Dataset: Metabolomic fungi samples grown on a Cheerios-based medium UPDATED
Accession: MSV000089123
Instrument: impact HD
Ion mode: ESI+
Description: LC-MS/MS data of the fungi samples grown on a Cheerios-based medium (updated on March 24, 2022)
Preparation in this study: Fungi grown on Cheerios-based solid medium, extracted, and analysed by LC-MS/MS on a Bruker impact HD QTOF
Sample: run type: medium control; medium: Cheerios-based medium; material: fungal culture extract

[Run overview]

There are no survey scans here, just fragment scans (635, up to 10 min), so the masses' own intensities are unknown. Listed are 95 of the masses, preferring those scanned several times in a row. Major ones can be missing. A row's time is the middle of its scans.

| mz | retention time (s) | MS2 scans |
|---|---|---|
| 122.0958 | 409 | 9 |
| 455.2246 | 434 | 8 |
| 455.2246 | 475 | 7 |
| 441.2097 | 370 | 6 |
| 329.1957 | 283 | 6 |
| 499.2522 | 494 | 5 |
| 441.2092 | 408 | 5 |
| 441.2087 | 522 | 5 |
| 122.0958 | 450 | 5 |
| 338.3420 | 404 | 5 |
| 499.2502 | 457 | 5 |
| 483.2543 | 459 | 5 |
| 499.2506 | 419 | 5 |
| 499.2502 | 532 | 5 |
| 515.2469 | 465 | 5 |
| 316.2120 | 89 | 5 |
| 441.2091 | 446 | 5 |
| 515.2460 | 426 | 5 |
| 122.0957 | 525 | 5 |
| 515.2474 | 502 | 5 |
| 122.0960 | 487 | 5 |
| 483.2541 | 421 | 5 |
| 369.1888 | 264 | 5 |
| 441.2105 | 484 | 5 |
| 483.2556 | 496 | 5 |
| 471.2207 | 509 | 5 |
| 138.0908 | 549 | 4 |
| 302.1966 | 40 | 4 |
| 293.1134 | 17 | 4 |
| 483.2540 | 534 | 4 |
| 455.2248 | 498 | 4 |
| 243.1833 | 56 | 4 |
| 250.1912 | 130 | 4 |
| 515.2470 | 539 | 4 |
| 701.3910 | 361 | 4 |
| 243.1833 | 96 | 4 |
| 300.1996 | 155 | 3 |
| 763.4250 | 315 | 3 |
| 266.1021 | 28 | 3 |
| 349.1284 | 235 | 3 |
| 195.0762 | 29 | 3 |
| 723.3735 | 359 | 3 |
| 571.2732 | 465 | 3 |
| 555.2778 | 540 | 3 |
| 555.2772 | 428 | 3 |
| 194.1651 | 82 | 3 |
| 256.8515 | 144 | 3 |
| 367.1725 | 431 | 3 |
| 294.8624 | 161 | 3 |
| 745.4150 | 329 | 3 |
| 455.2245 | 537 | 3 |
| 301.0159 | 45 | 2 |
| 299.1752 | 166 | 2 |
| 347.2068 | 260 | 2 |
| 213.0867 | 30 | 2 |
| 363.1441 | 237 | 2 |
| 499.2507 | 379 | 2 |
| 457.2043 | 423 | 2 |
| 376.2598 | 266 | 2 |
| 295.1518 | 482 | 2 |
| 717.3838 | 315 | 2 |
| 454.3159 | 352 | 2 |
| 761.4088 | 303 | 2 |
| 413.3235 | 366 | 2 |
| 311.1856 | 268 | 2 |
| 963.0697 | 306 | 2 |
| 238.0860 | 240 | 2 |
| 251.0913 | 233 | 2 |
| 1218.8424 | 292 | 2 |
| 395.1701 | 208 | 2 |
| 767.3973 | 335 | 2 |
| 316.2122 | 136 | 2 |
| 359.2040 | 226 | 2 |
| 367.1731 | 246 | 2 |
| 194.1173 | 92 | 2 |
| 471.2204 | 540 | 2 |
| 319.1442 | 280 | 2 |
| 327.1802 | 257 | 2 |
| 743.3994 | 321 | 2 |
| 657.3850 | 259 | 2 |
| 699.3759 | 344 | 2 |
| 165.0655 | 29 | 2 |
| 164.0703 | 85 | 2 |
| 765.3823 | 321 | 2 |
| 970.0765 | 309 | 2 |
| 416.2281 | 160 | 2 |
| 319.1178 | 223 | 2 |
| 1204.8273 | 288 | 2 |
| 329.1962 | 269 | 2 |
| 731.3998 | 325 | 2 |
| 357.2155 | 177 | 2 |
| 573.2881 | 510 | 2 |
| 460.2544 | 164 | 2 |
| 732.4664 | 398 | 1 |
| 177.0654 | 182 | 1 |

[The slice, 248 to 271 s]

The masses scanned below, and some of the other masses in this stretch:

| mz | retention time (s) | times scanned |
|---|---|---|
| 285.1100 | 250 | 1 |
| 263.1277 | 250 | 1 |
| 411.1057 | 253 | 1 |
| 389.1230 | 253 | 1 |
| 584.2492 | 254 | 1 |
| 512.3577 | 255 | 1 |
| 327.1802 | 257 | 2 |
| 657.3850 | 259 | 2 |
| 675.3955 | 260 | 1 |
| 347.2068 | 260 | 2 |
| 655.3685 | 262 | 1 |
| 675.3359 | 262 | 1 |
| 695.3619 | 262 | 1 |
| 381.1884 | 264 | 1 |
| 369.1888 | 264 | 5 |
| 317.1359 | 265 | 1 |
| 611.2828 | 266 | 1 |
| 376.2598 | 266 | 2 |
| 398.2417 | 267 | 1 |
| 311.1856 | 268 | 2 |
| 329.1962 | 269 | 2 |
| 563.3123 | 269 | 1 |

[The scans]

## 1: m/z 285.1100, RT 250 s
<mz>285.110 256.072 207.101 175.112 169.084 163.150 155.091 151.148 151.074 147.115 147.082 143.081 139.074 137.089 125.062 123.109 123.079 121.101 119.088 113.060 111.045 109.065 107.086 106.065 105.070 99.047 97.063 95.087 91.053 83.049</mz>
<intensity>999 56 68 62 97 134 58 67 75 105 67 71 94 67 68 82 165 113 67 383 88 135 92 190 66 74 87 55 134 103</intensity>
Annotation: Best ion formula, uncertain: C15H18NaO4+.
Assigned peaks:
  m/z 83.049 C5H7O+
  m/z 91.053 C7H7+
  m/z 105.070 C8H9+
  m/z 107.086 C8H11+
  m/z 109.065 C7H9O+
  m/z 113.060 C6H9O2+
  m/z 121.101 C9H13+
  m/z 139.074 C8H11O2+
  m/z 151.074 C9H11O2+
  m/z 175.112 C12H15O+
  m/z 207.101 C12H15O3+
  m/z 285.110 C15H18NaO4+ (precursor)

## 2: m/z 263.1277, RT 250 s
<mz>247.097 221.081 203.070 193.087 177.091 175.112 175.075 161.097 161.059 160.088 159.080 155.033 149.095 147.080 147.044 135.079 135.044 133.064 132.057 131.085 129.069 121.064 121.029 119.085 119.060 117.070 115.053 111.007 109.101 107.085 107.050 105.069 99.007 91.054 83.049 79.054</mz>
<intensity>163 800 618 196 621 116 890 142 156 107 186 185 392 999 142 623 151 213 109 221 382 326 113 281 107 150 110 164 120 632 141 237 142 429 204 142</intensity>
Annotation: Likely formula C15H18O4 ([M+H]+, ion C15H19O4+).
Assigned peaks:
  m/z 79.054 C6H7+
  m/z 83.049 C5H7O+
  m/z 91.054 C7H7+
  m/z 99.007 C4H3O3+
  m/z 105.069 C8H9+
  m/z 107.050 C7H7O+
  m/z 107.085 C8H11+
  m/z 109.101 C8H13+
  m/z 111.007 C5H3O3+
  m/z 115.053 C9H7+
  m/z 117.070 C9H9+
  m/z 119.085 C9H11+
  m/z 121.064 C8H9O+
  m/z 129.069 C10H9+
  m/z 131.085 C10H11+
  m/z 132.057 C9H8O+•
  m/z 133.064 C9H9O+
  m/z 135.044 C8H7O2+
  m/z 135.079 C9H11O+
  m/z 147.044 C9H7O2+
  m/z 147.080 C10H11O+
  m/z 149.095 C10H13O+
  m/z 155.033 C7H7O4+
  m/z 159.080 C11H11O+
  m/z 160.088 C11H12O+•
  m/z 161.059 C10H9O2+
  m/z 175.075 C11H11O2+
  m/z 177.091 C11H13O2+
  m/z 203.070 C12H11O3+
  m/z 221.081 C12H13O4+
  m/z 247.097 C14H15O4+
Candidates for C15H18O4 [M+H]+, with the chance of each:
  14% CC=CC(=O)C1C(=O)OC(C)(C=CC=CCC)C1=O
  10% Cyclogregatin, CCC=CC=CC1(C)OC2=C(C(=O)CC(C)O2)C1=O
  76% other

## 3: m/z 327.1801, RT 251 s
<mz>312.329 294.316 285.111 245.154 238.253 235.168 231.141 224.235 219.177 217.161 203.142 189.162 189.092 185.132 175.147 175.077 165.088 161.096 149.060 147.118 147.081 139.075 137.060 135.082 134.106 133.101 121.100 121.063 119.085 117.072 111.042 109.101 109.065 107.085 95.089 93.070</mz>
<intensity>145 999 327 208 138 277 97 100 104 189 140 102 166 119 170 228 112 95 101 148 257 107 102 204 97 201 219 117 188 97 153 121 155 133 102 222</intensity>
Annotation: Likely formula C17H26O6 ([M+H]+, ion C17H27O6+).

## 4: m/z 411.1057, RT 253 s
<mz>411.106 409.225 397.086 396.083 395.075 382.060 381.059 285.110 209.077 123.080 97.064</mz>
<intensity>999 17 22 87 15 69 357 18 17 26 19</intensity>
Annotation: Likely formula C20H20O8 ([M+Na]+, ion C20H20NaO8+).
Assigned peaks:
  m/z 97.064 C6H9O+
  m/z 209.077 C9H14NaO4+
  m/z 381.059 C18H14NaO8+
  m/z 411.106 C20H20NaO8+ (precursor)

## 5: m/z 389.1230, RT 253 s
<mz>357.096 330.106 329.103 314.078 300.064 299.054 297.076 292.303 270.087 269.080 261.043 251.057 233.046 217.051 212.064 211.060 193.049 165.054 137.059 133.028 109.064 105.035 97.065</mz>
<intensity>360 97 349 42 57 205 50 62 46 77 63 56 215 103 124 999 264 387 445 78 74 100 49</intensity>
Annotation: Elutes with scan 4, and the two masses fit one molecule, C20H20O8, as [M+Na]+ there and [M+H]+ here. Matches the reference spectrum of 3-O-methylfunicone. Formula C20H20O8, ion [M+H]+, structure CC=Cc1occ(C(=O)c2c(OC)cc(OC)cc2C(=O)OC)c(=O)c1OC. (Organic oxygen compounds / Organooxygen compounds).
Assigned peaks:
  m/z 97.065 C6H9O+
  m/z 109.064 C7H9O+
  m/z 133.028 C8H5O2+
  m/z 137.059 C8H9O2+
  m/z 165.054 C9H9O3+ from *c1coc(C=CC)c(OC)c1=O
  m/z 193.049 C10H9O4+
  m/z 211.060 C10H11O5+
  m/z 269.080 C16H13O4+
  m/z 297.076 C17H13O5+
  m/z 299.054 C16H11O6+
  m/z 357.096 C19H17O7+

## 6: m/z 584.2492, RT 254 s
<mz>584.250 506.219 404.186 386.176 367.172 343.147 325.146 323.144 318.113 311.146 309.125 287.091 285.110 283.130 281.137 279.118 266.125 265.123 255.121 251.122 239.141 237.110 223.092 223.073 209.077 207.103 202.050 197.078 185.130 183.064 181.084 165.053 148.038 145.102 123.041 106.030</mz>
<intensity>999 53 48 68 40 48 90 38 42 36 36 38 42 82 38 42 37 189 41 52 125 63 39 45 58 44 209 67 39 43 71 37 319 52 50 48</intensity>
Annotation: Tentatively Pyripyropene A, CC(=O)OCC1(C)C(OC(C)=O)CCC2(C)C1CC(OC(C)=O)C1(C)Oc3cc(-c4cccnc4)oc(=O)c3C(O)C21 (C31H37NO10, [M+H]+). Likely class: Steroids and steroid derivatives.
Assigned peaks:
  m/z 145.102 C11H13+
  m/z 148.038 C8H6NO2+
  m/z 165.053 C9H9O3+
  m/z 183.064 C9H11O4+
  m/z 202.050 C11H8NO3+
  m/z 207.103 C15H13N+•
  m/z 237.110 C13H17O4+
  m/z 239.141 C17H19O+
  m/z 255.121 C13H19O5+
  m/z 265.123 C18H17O2+
  m/z 281.137 C15H21O5+
  m/z 283.130 C18H19O3+
  m/z 285.110 C17H17O4+
  m/z 287.091 C16H15O5+
  m/z 309.125 C23H17O+
  m/z 311.146 C16H23O6+
  m/z 325.146 C23H19NO+•
  m/z 367.172 C19H27O7+
  m/z 404.186 C25H26NO4+
  m/z 584.250 C31H38NO10+ (precursor)
Candidates for C31H37NO10 [M+H]+, with the chance of each:
  55% Pyripyropene A, CC(=O)OCC1(C)C(OC(C)=O)CCC2(C)C1CC(OC(C)=O)C1(C)Oc3cc(-c4cccnc4)oc(=O)c3C(O)C21
  4% CC(=O)OCC1(C)C(OC(C)=O)CCC2(C)C1CC(OC(C)=O)C1(C)Oc3cc(-c4ccncc4)oc(=O)c3C(O)C21
  3% CC(=O)OCC1(COC(C)=O)C(OC(C)=O)CCC2(C)C3C(O)c4c(cc(-c5cccnc5)oc4=O)OC3(C)CCC21 (in silico)
  38% other

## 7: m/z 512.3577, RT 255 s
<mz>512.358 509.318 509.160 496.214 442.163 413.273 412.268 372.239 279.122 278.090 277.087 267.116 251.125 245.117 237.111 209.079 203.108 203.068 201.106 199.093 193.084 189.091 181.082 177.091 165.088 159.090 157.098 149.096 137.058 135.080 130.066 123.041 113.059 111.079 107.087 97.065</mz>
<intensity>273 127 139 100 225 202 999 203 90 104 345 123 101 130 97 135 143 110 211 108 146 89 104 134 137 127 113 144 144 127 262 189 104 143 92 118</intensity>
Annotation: By mass alone: 149.096 C10H13O+, 135.080 C9H11O+, 130.066 C9H8N+, 97.065 C6H9O+.

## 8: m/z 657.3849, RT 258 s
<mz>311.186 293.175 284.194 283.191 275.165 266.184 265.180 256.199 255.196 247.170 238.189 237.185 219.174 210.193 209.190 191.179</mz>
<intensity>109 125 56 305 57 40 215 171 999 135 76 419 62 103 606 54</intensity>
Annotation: The ion is C34H57O12+.
Assigned peaks:
  m/z 191.179 C14H23+
  m/z 209.190 C14H25O+
  m/z 219.174 C15H23O+
  m/z 237.185 C15H25O2+
  m/z 247.170 C16H23O2+
  m/z 255.196 C15H27O3+
  m/z 265.180 C16H25O3+
  m/z 275.165 C17H23O3+
  m/z 283.191 C16H27O4+
  m/z 293.175 C17H25O4+

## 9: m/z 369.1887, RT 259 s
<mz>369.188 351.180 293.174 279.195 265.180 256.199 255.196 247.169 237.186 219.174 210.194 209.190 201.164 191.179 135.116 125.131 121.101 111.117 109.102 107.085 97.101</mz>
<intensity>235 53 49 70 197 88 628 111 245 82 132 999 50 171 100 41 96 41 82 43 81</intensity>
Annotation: Tentatively 3-Hydroxytetradecane-1,3,4-tricarboxylate, CCCCCCCCCCC(C(=O)O)C(O)(CCC(=O)O)C(=O)O or a related isomer (C17H30O7, [M+Na]+).
Assigned peaks:
  m/z 97.101 C7H13+
  m/z 107.085 C8H11+
  m/z 111.117 C8H15+
  m/z 121.101 C9H13+
  m/z 135.116 C10H15+
  m/z 191.179 C14H23+
  m/z 209.190 C14H25O+
  m/z 219.174 C15H23O+
  m/z 247.169 C16H23O2+
  m/z 265.180 C16H25O3+
  m/z 293.174 C17H25O4+
  m/z 369.188 C17H30NaO7+ (precursor)
Candidates for C17H30O7 [M+Na]+, with the chance of each:
  37% 3-Hydroxytetradecane-1,3,4-tricarboxylate, CCCCCCCCCCC(C(=O)O)C(O)(CCC(=O)O)C(=O)O
  12% 2-hydroxytetradecane-1,2,3-tricarboxylic acid, CCCCCCCCCCCC(C(=O)O)C(O)(CC(=O)O)C(=O)O
  51% other

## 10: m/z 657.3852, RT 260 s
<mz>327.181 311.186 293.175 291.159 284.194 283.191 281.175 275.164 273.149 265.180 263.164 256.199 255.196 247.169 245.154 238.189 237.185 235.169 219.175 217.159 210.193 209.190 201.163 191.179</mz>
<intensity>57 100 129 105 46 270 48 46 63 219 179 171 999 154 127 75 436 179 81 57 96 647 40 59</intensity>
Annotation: The ion is C34H57O12+.
Assigned peaks:
  m/z 191.179 C14H23+
  m/z 201.163 C15H21+
  m/z 209.190 C14H25O+
  m/z 217.159 C15H21O+
  m/z 219.175 C15H23O+
  m/z 235.169 C15H23O2+
  m/z 237.185 C15H25O2+
  m/z 245.154 C16H21O2+
  m/z 247.169 C16H23O2+
  m/z 255.196 C15H27O3+
  m/z 263.164 C16H23O3+
  m/z 265.180 C16H25O3+
  m/z 273.149 C17H21O3+
  m/z 275.164 C17H23O3+
  m/z 281.175 C16H25O4+
  m/z 283.191 C16H27O4+
  m/z 291.159 C17H23O4+
  m/z 293.175 C17H25O4+
  m/z 311.186 C17H27O5+

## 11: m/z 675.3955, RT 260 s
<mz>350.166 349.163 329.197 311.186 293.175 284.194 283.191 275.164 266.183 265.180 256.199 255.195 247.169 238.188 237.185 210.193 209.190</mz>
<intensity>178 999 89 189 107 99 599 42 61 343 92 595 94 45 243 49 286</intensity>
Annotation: Best ion formula, uncertain: C34H59O13+. Another ion of the same compound would help confirm this.
Assigned peaks:
  m/z 209.190 C14H25O+
  m/z 237.185 C15H25O2+
  m/z 247.169 C16H23O2+
  m/z 255.195 C15H27O3+
  m/z 265.180 C16H25O3+
  m/z 275.164 C17H23O3+
  m/z 283.191 C16H27O4+
  m/z 293.175 C17H25O4+
  m/z 311.186 C17H27O5+
  m/z 329.197 C17H29O6+
  m/z 349.163 C19H25O6+

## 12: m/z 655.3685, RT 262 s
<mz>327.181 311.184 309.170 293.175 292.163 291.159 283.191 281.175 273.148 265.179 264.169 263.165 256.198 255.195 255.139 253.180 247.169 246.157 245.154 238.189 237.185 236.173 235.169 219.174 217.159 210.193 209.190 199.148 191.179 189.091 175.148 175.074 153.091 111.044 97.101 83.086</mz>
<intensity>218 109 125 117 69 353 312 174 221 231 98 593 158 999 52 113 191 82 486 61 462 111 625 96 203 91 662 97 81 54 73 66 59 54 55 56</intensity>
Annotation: Tentative formulas, best first: C34H55O12+, score 0.74. Top candidate: [M+H]+ of C34H54O12. Under C34H55O12+: fragments: 327.181 C17H27O6+, 311.184 C17H27O5+, 309.170 C17H25O5+, 293.175 C17H25O4+, 291.159 C17H23O4+, 283.191 C16H27O4+, 281.175 C16H25O4+, 273.148 C17H21O3+, 265.179 C16H25O3+, 263.165 C16H23O3+, 255.195 C15H27O3+, 253.180 C15H25O3+, 247.169 C16H23O2+, 245.154 C16H21O2+, 237.185 C15H25O2+, 235.169 C15H23O2+, 219.174 C15H23O+, 217.159 C15H21O+, 209.190 C14H25O+, 199.148 C15H19+, 191.179 C14H23+, 189.091 C12H13O2+, 175.148 C13H19+, 175.074 C11H11O2+, 153.091 C9H13O2+, 111.044 C6H7O2+, 97.101 C7H13+, 83.086 C6H11+.

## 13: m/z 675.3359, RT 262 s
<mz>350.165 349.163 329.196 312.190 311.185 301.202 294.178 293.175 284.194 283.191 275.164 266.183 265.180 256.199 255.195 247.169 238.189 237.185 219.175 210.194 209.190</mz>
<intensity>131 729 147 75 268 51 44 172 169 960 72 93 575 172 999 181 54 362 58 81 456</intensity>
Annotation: Comes out with scan 3, and the two masses fit one molecule, C17H26O6, as [M+H]+ there and [2M+Na]+ here. So this ion is probably C34H52NaO12+.
Assigned peaks:
  m/z 209.190 C14H25O+
  m/z 237.185 C15H25O2+
  m/z 247.169 C16H23O2+
  m/z 255.195 C15H27O3+
  m/z 265.180 C16H25O3+
  m/z 275.164 C17H23O3+
  m/z 283.191 C16H27O4+
  m/z 293.175 C17H25O4+
  m/z 311.185 C17H27O5+
  m/z 329.196 C17H29O6+

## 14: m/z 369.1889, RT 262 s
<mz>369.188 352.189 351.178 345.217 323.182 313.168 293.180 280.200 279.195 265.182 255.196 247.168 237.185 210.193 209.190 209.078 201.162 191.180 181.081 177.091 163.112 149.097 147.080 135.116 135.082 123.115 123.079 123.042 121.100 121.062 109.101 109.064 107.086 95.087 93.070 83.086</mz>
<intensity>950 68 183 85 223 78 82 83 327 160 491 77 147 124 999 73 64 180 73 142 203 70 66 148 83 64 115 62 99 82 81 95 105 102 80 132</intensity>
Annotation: Tentatively 3-Hydroxytetradecane-1,3,4-tricarboxylate, CCCCCCCCCCC(C(=O)O)C(O)(CCC(=O)O)C(=O)O or a related isomer (C17H30O7, [M+Na]+).
Assigned peaks:
  m/z 93.070 C7H9+
  m/z 107.086 C8H11+
  m/z 109.064 C7H9O+
  m/z 109.101 C8H13+
  m/z 121.062 C6H10NaO+
  m/z 121.100 C9H13+
  m/z 135.116 C10H15+
  m/z 147.080 C10H11O+
  m/z 163.112 C11H15O+
  m/z 177.091 C11H13O2+
  m/z 201.162 C15H21+
  m/z 209.078 C9H14NaO4+
  m/z 209.190 C14H25O+
  m/z 247.168 C16H23O2+
  m/z 255.196 C15H27O3+
  m/z 323.182 C16H28NaO5+
  m/z 351.178 C17H28NaO6+
  m/z 369.188 C17H30NaO7+ (precursor)
Candidates for C17H30O7 [M+Na]+, with the chance of each:
  36% 3-Hydroxytetradecane-1,3,4-tricarboxylate, CCCCCCCCCCC(C(=O)O)C(O)(CCC(=O)O)C(=O)O
  12% 2-hydroxytetradecane-1,2,3-tricarboxylic acid, CCCCCCCCCCCC(C(=O)O)C(O)(CC(=O)O)C(=O)O
  52% other

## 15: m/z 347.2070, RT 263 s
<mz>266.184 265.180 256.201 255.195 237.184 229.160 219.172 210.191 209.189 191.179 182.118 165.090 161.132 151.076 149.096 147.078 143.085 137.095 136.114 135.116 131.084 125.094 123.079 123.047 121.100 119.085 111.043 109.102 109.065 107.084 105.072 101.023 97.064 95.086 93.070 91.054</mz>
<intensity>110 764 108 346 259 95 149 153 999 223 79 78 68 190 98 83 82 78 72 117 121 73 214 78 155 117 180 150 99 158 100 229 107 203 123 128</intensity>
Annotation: Appears at about the same time as scan 9, and the two masses fit one molecule, C17H30O7, as [M+Na]+ there and [M+H]+ here. That would make the ion C17H31O7+.
Assigned peaks:
  m/z 91.054 C7H7+
  m/z 93.070 C7H9+
  m/z 95.086 C7H11+
  m/z 97.064 C6H9O+
  m/z 101.023 C4H5O3+
  m/z 109.065 C7H9O+
  m/z 111.043 C6H7O2+
  m/z 119.085 C9H11+
  m/z 121.100 C9H13+
  m/z 135.116 C10H15+
  m/z 137.095 C9H13O+
  m/z 143.085 C11H11+
  m/z 149.096 C10H13O+
  m/z 151.076 C9H11O2+
  m/z 161.132 C12H17+
  m/z 165.090 C10H13O2+
  m/z 191.179 C14H23+
  m/z 209.189 C14H25O+
  m/z 237.184 C15H25O2+
  m/z 255.195 C15H27O3+
  m/z 265.180 C16H25O3+

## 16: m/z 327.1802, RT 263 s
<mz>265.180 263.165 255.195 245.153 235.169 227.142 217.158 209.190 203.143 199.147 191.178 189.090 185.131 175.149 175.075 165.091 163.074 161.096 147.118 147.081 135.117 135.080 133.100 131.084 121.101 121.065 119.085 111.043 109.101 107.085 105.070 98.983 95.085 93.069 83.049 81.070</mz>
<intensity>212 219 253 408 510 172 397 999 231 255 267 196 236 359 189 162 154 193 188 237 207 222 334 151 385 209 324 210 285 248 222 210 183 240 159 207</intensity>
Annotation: Likely formula C17H26O6 ([M+H]+, ion C17H27O6+).
Assigned peaks:
  m/z 81.070 C6H9+
  m/z 83.049 C5H7O+
  m/z 93.069 C7H9+
  m/z 95.085 C7H11+
  m/z 105.070 C8H9+
  m/z 107.085 C8H11+
  m/z 109.101 C8H13+
  m/z 111.043 C6H7O2+
  m/z 119.085 C9H11+
  m/z 121.065 C8H9O+
  m/z 121.101 C9H13+
  m/z 131.084 C10H11+
  m/z 133.100 C10H13+
  m/z 135.080 C9H11O+
  m/z 135.117 C10H15+
  m/z 161.096 C11H13O+
  m/z 163.074 C10H11O2+
  m/z 165.091 C10H13O2+
  m/z 175.075 C11H11O2+
  m/z 175.149 C13H19+
  m/z 185.131 C14H17+
  m/z 199.147 C15H19+
  m/z 203.143 C14H19O+
  m/z 209.190 C14H25O+
  m/z 217.158 C15H21O+
  m/z 227.142 C16H19O+
  m/z 235.169 C15H23O2+
  m/z 245.153 C16H21O2+
  m/z 255.195 C15H27O3+
  m/z 263.165 C16H23O3+
  m/z 265.180 C16H25O3+
Candidates for C17H26O6 [M+H]+, with the chance of each:
  16% 2-(1-carboxyundec-10-enyl)-5-oxooxolane-2-carboxylic acid, C=CCCCCCCCCC(C(=O)O)C1(C(=O)O)CCC(=O)O1
  84% other

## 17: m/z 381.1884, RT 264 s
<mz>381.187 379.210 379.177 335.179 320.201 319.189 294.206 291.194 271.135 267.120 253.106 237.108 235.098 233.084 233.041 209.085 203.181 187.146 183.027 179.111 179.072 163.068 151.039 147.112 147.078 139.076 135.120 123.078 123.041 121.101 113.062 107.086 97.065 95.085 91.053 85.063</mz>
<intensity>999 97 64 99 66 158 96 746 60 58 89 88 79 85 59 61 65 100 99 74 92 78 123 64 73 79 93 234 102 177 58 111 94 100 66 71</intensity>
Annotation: Likely formula C18H30O7 ([M+Na]+, ion C18H30NaO7+). This scan alone may not settle the call.
Assigned peaks:
  m/z 91.053 C7H7+
  m/z 95.085 C7H11+
  m/z 97.065 C6H9O+
  m/z 121.101 C9H13+
  m/z 147.078 C8H12NaO+
  m/z 151.039 C8H7O3+
  m/z 183.027 C6H8NaO5+
  m/z 253.106 C13H17O5+
  m/z 381.187 C18H30NaO7+ (precursor)

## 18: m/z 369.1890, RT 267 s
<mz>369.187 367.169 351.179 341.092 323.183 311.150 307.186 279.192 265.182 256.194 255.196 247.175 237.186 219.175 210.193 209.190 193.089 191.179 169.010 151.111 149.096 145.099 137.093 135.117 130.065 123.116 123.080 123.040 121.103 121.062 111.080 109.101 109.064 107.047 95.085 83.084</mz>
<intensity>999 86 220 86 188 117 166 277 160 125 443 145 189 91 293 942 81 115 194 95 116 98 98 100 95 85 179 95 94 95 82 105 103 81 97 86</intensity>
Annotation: Tentatively 3-Hydroxytetradecane-1,3,4-tricarboxylate, CCCCCCCCCCC(C(=O)O)C(O)(CCC(=O)O)C(=O)O or a related isomer (C17H30O7, [M+Na]+).
Assigned peaks:
  m/z 95.085 C7H11+
  m/z 107.047 C5H8NaO+
  m/z 109.064 C7H9O+
  m/z 109.101 C8H13+
  m/z 111.080 C7H11O+
  m/z 121.062 C6H10NaO+
  m/z 123.116 C9H15+
  m/z 135.117 C10H15+
  m/z 137.093 C7H14NaO+
  m/z 149.096 C10H13O+
  m/z 151.111 C10H15O+
  m/z 169.010 C5H6NaO5+
  m/z 191.179 C14H23+
  m/z 209.190 C14H25O+
  m/z 219.175 C15H23O+
  m/z 279.192 C15H28NaO3+
  m/z 307.186 C16H28NaO4+
  m/z 323.183 C16H28NaO5+
  m/z 369.187 C17H30NaO7+ (precursor)
Candidates for C17H30O7 [M+Na]+, with the chance of each:
  36% 3-Hydroxytetradecane-1,3,4-tricarboxylate, CCCCCCCCCCC(C(=O)O)C(O)(CCC(=O)O)C(=O)O
  12% 2-hydroxytetradecane-1,2,3-tricarboxylic acid, CCCCCCCCCCCC(C(=O)O)C(O)(CC(=O)O)C(=O)O
  52% other

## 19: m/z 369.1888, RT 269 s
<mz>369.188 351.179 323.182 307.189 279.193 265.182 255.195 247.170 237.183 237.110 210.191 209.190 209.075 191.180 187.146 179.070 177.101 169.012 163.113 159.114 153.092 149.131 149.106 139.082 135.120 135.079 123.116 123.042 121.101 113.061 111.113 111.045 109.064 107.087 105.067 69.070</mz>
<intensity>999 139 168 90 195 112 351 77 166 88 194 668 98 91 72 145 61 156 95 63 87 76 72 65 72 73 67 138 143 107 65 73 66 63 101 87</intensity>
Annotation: Tentatively 3-Hydroxytetradecane-1,3,4-tricarboxylate, CCCCCCCCCCC(C(=O)O)C(O)(CCC(=O)O)C(=O)O or a related isomer (C17H30O7, [M+Na]+).
Assigned peaks:
  m/z 69.070 C5H9+
  m/z 109.064 C7H9O+
  m/z 121.101 C9H13+
  m/z 123.116 C9H15+
  m/z 149.131 C11H17+
  m/z 169.012 C7H5O5+
  m/z 179.070 C10H11O3+
  m/z 209.190 C14H25O+
  m/z 237.110 C11H18NaO4+
  m/z 237.183 C15H25O2+
  m/z 255.195 C15H27O3+
  m/z 323.182 C16H28NaO5+
  m/z 369.188 C17H30NaO7+ (precursor)
Candidates for C17H30O7 [M+Na]+, with the chance of each:
  35% 3-Hydroxytetradecane-1,3,4-tricarboxylate, CCCCCCCCCCC(C(=O)O)C(O)(CCC(=O)O)C(=O)O
  12% 2-hydroxytetradecane-1,2,3-tricarboxylic acid, CCCCCCCCCCCC(C(=O)O)C(O)(CC(=O)O)C(=O)O
  53% other

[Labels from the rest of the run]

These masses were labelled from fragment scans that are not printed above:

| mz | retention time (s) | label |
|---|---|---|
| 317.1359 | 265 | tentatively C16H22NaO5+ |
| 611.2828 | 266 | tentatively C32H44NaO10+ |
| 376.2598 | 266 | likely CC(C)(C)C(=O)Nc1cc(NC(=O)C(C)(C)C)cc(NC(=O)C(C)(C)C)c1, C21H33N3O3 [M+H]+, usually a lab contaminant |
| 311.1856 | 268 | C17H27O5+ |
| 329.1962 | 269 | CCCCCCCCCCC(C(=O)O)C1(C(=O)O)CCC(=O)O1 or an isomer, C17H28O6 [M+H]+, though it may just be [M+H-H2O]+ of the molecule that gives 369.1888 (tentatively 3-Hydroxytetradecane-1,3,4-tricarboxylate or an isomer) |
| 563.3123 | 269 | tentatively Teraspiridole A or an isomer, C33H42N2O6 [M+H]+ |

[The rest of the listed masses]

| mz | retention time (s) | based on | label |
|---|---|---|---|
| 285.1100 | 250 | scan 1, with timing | probably [M+Na]+ of the molecule that gives 263.1277 (C15H18O4) |
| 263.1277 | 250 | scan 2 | probably C15H18O4 [M+H]+ |
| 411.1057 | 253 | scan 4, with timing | probably [M+Na]+ of the molecule that gives 389.1230 (putatively 3-O-methylfunicone) |
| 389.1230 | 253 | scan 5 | putatively 3-O-methylfunicone, C20H20O8 [M+H]+ |
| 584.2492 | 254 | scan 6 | tentatively Pyripyropene A, C31H37NO10 [M+H]+ |
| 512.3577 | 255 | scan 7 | unassigned |
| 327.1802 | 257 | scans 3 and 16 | probably C17H26O6 [M+H]+ |
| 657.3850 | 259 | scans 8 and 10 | C34H57O12+ |
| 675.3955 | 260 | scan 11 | tentatively C34H59O13+ |
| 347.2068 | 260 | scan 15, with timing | probably [M+H]+ of the molecule that gives 369.1888 (tentatively 3-Hydroxytetradecane-1,3,4-tricarboxylate or an isomer) |
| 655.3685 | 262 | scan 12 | unassigned |
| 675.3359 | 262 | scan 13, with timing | probably [2M+Na]+ of the molecule that gives 327.1802 (C17H26O6) |
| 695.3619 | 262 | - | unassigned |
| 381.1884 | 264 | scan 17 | probably C18H30O7 [M+Na]+ |
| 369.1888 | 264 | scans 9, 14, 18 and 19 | tentatively 3-Hydroxytetradecane-1,3,4-tricarboxylate or an isomer, C17H30O7 [M+Na]+ |
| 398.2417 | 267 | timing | probably [M+Na]+ of the molecule that gives 376.2598 (C21H33N3O3), usually a lab contaminant |

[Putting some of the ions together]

- At 250 s, 2 masses probably come from one molecule, C15H18O4: 263.1277 [M+H]+ and 285.1100 [M+Na]+.
- At 253 s, 2 masses probably come from one molecule, putatively 3-O-methylfunicone (C20H20O8): 389.1230 [M+H]+ and 411.1057 [M+Na]+.
- At 257 s, 2 masses probably come from one molecule, C17H26O6: 327.1802 [M+H]+ and 675.3359 [2M+Na]+.
- At 264 s, 2 masses probably come from one molecule, tentatively 3-Hydroxytetradecane-1,3,4-tricarboxylate or an isomer (C17H30O7): 369.1888 [M+Na]+ and 347.2068 [M+H]+.
- At 266 s, 2 masses probably come from one molecule, likely CC(C)(C)C(=O)Nc1cc(NC(=O)C(C)(C)C)cc(NC(=O)C(C)(C)C)c1 (C21H33N3O3), usually a lab contaminant: 376.2598 [M+H]+ and 398.2417 [M+Na]+.